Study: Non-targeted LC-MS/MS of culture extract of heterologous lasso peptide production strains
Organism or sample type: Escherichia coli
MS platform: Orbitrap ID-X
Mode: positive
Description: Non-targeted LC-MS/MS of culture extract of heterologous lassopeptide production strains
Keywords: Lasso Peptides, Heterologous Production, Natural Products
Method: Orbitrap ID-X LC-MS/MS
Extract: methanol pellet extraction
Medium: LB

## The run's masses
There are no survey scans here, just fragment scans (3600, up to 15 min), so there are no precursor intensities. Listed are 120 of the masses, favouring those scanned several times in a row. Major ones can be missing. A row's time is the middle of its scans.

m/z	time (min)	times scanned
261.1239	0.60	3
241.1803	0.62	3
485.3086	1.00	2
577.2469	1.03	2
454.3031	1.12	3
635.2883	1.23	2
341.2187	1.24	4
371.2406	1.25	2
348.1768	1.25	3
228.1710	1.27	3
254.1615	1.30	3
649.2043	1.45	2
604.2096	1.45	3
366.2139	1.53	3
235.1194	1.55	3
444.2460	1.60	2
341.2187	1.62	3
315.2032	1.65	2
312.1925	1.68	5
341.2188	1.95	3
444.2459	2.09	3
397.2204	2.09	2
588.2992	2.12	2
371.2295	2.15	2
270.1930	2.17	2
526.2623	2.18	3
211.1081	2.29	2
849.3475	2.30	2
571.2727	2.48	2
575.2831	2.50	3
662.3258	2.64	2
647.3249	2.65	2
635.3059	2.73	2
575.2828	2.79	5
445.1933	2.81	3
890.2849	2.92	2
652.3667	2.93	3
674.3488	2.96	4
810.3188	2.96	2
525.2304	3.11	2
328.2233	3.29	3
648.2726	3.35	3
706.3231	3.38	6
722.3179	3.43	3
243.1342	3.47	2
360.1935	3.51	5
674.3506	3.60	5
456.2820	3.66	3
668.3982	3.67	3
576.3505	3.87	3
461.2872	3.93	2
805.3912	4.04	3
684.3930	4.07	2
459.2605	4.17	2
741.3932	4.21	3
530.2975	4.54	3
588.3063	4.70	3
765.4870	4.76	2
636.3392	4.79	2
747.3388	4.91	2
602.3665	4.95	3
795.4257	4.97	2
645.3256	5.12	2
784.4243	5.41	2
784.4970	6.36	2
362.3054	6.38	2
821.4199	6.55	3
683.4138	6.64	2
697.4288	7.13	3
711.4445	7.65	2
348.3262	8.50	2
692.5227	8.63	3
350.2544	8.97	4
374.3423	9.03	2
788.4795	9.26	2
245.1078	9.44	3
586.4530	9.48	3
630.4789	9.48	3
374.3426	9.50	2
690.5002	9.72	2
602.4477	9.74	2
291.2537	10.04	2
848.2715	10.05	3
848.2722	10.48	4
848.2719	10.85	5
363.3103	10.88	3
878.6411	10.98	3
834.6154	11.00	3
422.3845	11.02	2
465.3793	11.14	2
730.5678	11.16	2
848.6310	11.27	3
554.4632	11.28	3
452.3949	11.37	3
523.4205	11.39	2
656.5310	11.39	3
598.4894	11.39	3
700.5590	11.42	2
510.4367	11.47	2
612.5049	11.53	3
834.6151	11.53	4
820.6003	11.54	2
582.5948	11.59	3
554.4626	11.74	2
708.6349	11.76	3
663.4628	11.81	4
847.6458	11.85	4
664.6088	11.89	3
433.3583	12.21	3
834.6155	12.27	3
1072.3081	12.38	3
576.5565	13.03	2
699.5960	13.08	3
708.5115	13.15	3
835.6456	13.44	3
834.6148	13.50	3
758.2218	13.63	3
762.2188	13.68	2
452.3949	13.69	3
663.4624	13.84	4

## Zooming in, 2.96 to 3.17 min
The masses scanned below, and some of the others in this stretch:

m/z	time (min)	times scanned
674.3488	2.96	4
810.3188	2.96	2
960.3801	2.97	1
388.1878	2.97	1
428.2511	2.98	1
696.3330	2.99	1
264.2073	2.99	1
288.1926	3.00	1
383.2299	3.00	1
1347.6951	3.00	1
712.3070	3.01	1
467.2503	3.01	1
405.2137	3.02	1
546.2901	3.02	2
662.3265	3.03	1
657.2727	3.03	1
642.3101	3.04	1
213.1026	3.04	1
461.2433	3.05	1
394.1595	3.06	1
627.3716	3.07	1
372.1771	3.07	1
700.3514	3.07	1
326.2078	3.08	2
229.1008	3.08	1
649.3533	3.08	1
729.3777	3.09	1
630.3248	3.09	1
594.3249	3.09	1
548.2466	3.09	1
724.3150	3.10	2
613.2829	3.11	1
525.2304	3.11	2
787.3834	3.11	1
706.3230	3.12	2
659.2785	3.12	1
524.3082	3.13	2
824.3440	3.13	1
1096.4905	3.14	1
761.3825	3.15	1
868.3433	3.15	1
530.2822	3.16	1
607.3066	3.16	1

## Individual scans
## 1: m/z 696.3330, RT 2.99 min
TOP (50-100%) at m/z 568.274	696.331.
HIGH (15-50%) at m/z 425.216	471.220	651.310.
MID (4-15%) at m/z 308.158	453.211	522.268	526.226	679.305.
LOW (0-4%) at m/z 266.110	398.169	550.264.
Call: Fragments: 679.305 C32H44N6NaO9+, 651.310 C31H44N6NaO8+. Ion C32H47N7NaO9+, likely [M+Na]+ of C32H47N7O9; structure open. (p = 1.00).
Chance of each structure for C32H47N7O9 [M+Na]+: CC(N)C(=O)NC(C(=O)N1CCCC1C(=O)NC(Cc1ccc(O)cc1)C(=O)N1CCCC1C(=O)NC(CCC(N)=O)C(=O)O)C(C)C (0.43) | CC(=O)NCCCCC(N)C(=O)N1CCCC1C(=O)NC(Cc1ccc(O)cc1)C(=O)N1CCCC1C(=O)NC(CCC(N)=O)C(=O)O (in silico) (0.05) | other (0.52)

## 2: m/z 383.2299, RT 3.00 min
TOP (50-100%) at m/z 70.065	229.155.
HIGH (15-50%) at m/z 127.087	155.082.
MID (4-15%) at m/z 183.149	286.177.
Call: Assigned ions: 229.155 C11H21N2O3+, 70.065 C4H8N+. Ion C18H31N4O5+, likely [M+H]+ of C18H30N4O5; structure open. (p = 0.97). Class: Polypeptides.
Chance of each structure for C18H30N4O5 [M+H]+: CC(C)CC(NC(=O)C1CCCN1C(=O)C1CCCN1C(=O)CN)C(=O)O (in silico) (0.10) | CCC(C)C(NC(=O)C1CCCN1C(=O)C1CCCN1C(=O)CN)C(=O)O (in silico) (0.06) | other (0.84)

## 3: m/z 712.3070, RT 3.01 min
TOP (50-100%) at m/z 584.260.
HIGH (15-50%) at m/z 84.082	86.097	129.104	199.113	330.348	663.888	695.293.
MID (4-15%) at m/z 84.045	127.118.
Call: Comes out with scan 1, and together they fit one molecule, C32H47N7O9, as [M+Na]+ there and [M+K]+ here. That would make the ion C32H47KN7O9+.

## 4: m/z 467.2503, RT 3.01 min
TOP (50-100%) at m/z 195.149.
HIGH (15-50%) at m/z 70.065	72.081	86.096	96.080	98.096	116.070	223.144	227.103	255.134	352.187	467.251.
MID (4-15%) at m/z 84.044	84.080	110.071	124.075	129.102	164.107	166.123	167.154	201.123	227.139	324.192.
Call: Fragment formulas: 195.149 C11H19N2O+, 98.096 C6H12N+, 96.080 C6H10N+. Best ion formula, uncertain: C22H35N4O7+. (p = 0.57)

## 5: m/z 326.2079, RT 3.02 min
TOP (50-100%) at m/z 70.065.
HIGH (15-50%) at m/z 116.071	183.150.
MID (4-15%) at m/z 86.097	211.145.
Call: Fragments: 183.150 C10H19N2O+, 116.071 C5H10NO2+, 70.065 C4H8N+. Ion C16H28N3O4+, likely [M+H]+ of C16H27N3O4; structure open. (p = 0.98).
Chance of each structure for C16H27N3O4 [M+H]+: Pro-Ile-Pro, CCC(C)C(NC(=O)C1CCCN1)C(=O)N1CCCC1C(=O)O (0.15) | Ile-Pro-Pro, CCC(C)C(N)C(=O)N1CCCC1C(=O)N1CCCC1C(=O)O (0.08) | Pro-Leu-Pro, CC(C)CC(NC(=O)C1CCCN1)C(=O)N1CCCC1C(=O)O (0.07) | other (0.70)

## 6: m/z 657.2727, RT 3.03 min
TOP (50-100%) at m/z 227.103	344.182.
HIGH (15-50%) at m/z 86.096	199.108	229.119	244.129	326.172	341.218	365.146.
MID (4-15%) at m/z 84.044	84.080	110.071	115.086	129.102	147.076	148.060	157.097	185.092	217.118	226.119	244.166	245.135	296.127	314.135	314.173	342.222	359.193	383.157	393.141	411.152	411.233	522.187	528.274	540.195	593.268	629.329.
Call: Best ion formula, uncertain: C27H41N6O13+. The call may need more than this one scan. (p = 0.56)

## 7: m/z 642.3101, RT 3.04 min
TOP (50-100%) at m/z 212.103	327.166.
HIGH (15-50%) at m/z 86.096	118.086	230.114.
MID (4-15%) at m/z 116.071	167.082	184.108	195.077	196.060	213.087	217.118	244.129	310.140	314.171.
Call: Fragments: 327.166 C14H23N4O5+, 212.103 C9H14N3O3+, 86.096 C5H12N+. Ion formula C27H44N7O11+; adduct and structure open. (p = 0.99) Class: Polypeptides.

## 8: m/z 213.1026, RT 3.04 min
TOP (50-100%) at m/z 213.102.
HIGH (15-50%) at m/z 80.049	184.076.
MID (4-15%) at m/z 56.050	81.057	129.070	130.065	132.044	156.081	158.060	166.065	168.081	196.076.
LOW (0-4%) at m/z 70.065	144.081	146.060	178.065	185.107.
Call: Peaks explained: 184.076 C12H10NO+, 80.049 C5H6N+, 56.050 C3H6N+. Best formula C13H12N2O as [M+H]+; not identified further.

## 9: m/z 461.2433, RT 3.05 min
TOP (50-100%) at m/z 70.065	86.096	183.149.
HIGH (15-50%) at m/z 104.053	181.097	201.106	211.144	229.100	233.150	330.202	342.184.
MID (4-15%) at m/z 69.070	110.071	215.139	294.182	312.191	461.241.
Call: Peaks explained: 183.149 C10H19N2O+, 104.053 C4H10NS+, 86.096 C5H12N+, 70.065 C4H8N+. Ion C20H37N4O6S+, likely [M+H]+ of C20H36N4O6S; structure open. (p = 0.99)

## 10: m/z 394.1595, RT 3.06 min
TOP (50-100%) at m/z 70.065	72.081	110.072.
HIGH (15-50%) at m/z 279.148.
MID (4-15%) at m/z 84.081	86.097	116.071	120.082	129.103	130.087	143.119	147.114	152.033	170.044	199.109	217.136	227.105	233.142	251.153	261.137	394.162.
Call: Ion C16H25N3NaO7+, likely [M+Na]+ of C16H25N3O7; structure open. Another ion of the same compound would help confirm this. (p = 0.87)

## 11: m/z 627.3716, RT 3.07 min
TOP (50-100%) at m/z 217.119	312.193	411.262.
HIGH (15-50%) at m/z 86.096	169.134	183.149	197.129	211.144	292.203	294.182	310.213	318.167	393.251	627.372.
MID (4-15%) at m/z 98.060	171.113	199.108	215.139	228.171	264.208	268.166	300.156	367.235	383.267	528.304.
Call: Assigned ions: 318.167 C13H24N3O6+, 197.129 C10H17N2O2+, 183.149 C10H19N2O+, 169.134 C9H17N2O+. Tentatively CCC(C)C(NC(=O)C1CCCN1C(=O)C(N)C(C)C)C(=O)NC(C(=O)N1CCCC1C(=O)NC(C(=O)O)C(C)O)C(C)O or a related isomer (C29H50N6O9, [M+H]+). (p = 0.52). Class: Polypeptides.
Chance of each structure for C29H50N6O9 [M+H]+: CCC(C)C(NC(=O)C1CCCN1C(=O)C(N)C(C)C)C(=O)NC(C(=O)N1CCCC1C(=O)NC(C(=O)O)C(C)O)C(C)O (0.26) | CC(C)CC(NC(=O)C1CCCN1C(=O)C(N)C(C)C)C(=O)NC(C(=O)N1CCCC1C(=O)NC(C(=O)O)C(C)O)C(C)O (in silico) (0.06) | other (0.68)

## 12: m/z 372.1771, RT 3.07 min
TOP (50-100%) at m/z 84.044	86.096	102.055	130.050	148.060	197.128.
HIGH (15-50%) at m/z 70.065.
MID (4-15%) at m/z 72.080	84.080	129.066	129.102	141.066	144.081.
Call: Elutes with scan 10, and the two masses fit one molecule, C16H25N3O7, as [M+Na]+ there and [M+H]+ here. The ion is then C16H26N3O7+.
Chance of each structure: CC(C)CC(NC(=O)C1CCC(=O)N1)C(=O)NC(CCC(=O)O)C(=O)O as [M+H]+ (in silico) (0.15) | Glu-Leu-Glu, CC(C)CC(NC(=O)C(N)CCC(=O)O)C(=O)NC(CCC(=O)O)C(=O)O as [M+H-H2O]+ (0.10) | other (0.75)

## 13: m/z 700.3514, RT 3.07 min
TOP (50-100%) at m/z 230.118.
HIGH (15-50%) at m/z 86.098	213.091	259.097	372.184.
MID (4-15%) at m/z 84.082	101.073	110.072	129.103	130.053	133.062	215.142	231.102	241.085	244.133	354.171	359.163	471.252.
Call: Peaks explained: 372.184 C10H26N7O8+, 230.118 C14H16NO2+, 213.091 C14H13O2+. Ion C30H50N7O12+, likely [M+H]+ of C30H49N7O12; structure open. (p = 0.97). Class: Carboxylic acids and derivatives.
Chance of each structure for C30H49N7O12 [M+H]+: CCC(C)C(NC(=O)C(CCC(=O)O)NC(=O)C(N)CCC(=O)O)C(=O)NC(C(=O)N1CCCC1C(=O)NC(CC(N)=O)C(=O)O)C(C)C (0.49) | other (0.51)

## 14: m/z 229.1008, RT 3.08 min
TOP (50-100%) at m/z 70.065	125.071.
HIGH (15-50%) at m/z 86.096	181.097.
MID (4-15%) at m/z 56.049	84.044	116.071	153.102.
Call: Assigned ions: 181.097 C9H13N2O2+, 125.071 C6H9N2O+, 70.065 C4H8N+. Ion formula C10H17N2O2S+; adduct and structure open. (p = 1.00) Class: Carboxylic acids and derivatives.

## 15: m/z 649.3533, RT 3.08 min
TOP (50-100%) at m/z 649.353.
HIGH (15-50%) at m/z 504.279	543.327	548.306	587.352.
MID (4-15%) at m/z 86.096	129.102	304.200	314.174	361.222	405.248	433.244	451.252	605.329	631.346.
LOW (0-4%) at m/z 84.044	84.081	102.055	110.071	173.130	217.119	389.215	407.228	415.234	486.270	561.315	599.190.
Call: Elutes with scan 11, and together they fit one molecule, C29H50N6O9, as [M+H]+ there and [M+Na]+ here. Tentatively CCC(C)C(NC(=O)C1CCCN1C(=O)C(N)C(C)C)C(=O)NC(C(=O)N1CCCC1C(=O)NC(C(=O)O)C(C)O)C(C)O or a related isomer (C29H50N6O9, [M+Na]+). (p = 0.52). Class: Polypeptides.
Chance of each structure for C29H50N6O9 [M+Na]+: CCC(C)C(NC(=O)C1CCCN1C(=O)C(N)C(C)C)C(=O)NC(C(=O)N1CCCC1C(=O)NC(C(=O)O)C(C)O)C(C)O (0.18) | other (0.82)

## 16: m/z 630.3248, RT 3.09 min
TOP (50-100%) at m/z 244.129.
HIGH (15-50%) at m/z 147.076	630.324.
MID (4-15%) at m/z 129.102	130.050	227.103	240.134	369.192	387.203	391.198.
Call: Fragment formulas: 391.198 C19H27N4O5+, 244.129 C10H18N3O4+, 227.103 C10H15N2O4+, 147.076 C5H11N2O3+, 130.050 C5H8NO3+, 129.102 C6H13N2O+. Ion C30H44N7O8+, likely [M+H]+ of C30H43N7O8; structure open. (p = 0.96). Class: Polypeptides.
Chance of each structure for C30H43N7O8 [M+H]+: NCCCCC(NC(=O)C1CCC(=O)N1)C(=O)NC(Cc1ccccc1)C(=O)N1CCCC1C(=O)NC(CCC(N)=O)C(=O)O (in silico) (0.23) | other (0.77)

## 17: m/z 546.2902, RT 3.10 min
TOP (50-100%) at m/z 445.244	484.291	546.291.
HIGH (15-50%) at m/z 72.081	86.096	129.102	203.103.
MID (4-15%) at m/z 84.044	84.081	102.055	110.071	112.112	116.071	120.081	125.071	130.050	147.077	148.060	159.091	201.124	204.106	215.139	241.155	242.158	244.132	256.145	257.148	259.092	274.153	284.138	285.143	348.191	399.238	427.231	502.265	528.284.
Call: Fragments with one fitting formula: 129.102 C6H13N2O+, 120.081 C8H10N+, 86.096 C5H12N+, 84.044 C4H6NO+, 72.081 C4H10N+.

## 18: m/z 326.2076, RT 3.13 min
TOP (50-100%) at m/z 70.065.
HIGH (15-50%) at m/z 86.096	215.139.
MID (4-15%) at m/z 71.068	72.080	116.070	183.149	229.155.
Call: Fragment formulas: 215.139 C10H19N2O3+, 86.096 C5H12N+, 70.065 C4H8N+. Ion C16H28N3O4+, likely [M+H]+ of C16H27N3O4; structure open. (p = 0.95).
Chance of each structure for C16H27N3O4 [M+H]+: Pro-Ile-Pro, CCC(C)C(NC(=O)C1CCCN1)C(=O)N1CCCC1C(=O)O (0.15) | Ile-Pro-Pro, CCC(C)C(N)C(=O)N1CCCC1C(=O)N1CCCC1C(=O)O (0.08) | Pro-Leu-Pro, CC(C)CC(NC(=O)C1CCCN1)C(=O)N1CCCC1C(=O)O (0.07) | other (0.70)

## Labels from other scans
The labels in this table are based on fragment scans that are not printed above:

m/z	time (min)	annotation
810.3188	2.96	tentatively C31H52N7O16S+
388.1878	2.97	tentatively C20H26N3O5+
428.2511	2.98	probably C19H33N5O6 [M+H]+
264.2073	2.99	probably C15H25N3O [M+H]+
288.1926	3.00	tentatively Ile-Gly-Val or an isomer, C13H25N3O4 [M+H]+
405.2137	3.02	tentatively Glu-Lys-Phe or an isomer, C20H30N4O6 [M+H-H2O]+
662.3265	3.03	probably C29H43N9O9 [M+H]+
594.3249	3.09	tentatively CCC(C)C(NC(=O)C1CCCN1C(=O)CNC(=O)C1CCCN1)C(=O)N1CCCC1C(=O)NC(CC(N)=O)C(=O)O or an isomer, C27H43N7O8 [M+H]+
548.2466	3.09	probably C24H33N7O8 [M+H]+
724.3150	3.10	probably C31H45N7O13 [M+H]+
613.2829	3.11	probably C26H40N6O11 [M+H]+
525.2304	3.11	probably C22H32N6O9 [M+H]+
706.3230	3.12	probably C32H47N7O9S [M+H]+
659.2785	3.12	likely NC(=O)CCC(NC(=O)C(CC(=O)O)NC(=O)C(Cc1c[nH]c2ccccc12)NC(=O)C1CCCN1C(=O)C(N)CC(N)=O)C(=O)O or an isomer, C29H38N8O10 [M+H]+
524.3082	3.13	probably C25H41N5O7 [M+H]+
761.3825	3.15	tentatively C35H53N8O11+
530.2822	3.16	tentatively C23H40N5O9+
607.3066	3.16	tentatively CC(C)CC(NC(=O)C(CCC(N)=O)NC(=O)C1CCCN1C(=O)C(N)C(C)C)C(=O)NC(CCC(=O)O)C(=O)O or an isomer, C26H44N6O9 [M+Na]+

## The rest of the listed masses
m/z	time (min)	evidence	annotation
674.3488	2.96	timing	probably [M+H]+ of the molecule that gives 696.3330 (C32H47N7O9)
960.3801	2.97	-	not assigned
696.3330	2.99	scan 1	probably C32H47N7O9 [M+Na]+
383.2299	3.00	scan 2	probably C18H30N4O5 [M+H]+
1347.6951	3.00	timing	probably [2M+H]+ of the molecule that gives 696.3330 (C32H47N7O9)
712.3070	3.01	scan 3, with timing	probably [M+K]+ of the molecule that gives 696.3330 (C32H47N7O9)
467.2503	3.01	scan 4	tentatively C22H35N4O7+
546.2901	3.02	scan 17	not assigned
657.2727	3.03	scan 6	tentatively C27H41N6O13+
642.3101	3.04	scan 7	C27H44N7O11+
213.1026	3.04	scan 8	probably C13H12N2O [M+H]+
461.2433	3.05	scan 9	probably C20H36N4O6S [M+H]+
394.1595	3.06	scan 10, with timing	probably [M+Na]+ of the molecule that gives 372.1771 (C16H25N3O7)
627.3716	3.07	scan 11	tentatively CCC(C)C(NC(=O)C1CCCN1C(=O)C(N)C(C)C)C(=O)NC(C(=O)N1CCCC1C(=O)NC(C(=O)O)C(C)O)C(C)O or an isomer, C29H50N6O9 [M+H]+
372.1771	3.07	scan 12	probably C16H25N3O7 [M+H]+
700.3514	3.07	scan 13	probably C30H49N7O12 [M+H]+
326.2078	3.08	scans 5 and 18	probably C16H27N3O4 [M+H]+
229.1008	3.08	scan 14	C10H17N2O2S+
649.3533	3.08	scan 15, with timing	probably [M+Na]+ of the molecule that gives 627.3716 (C29H50N6O9)
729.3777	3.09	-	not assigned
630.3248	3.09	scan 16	probably C30H43N7O8 [M+H]+
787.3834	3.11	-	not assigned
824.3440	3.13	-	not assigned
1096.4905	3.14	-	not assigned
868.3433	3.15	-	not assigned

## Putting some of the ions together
- At 2.99 min, 4 masses probably come from one molecule, C32H47N7O9: 696.3330 [M+Na]+, 674.3488 [M+H]+, 712.3070 [M+K]+ and 1347.6951 [2M+H]+.
- At 3.07 min, 2 masses probably come from one molecule, tentatively CCC(C)C(NC(=O)C1CCCN1C(=O)C(N)C(C)C)C(=O)NC(C(=O)N1CCCC1C(=O)NC(C(=O)O)C(C)O)C(C)O or an isomer (C29H50N6O9): 627.3716 [M+H]+ and 649.3533 [M+Na]+.
- At 3.07 min, 2 masses probably come from one molecule, C16H25N3O7: 372.1771 [M+H]+ and 394.1595 [M+Na]+.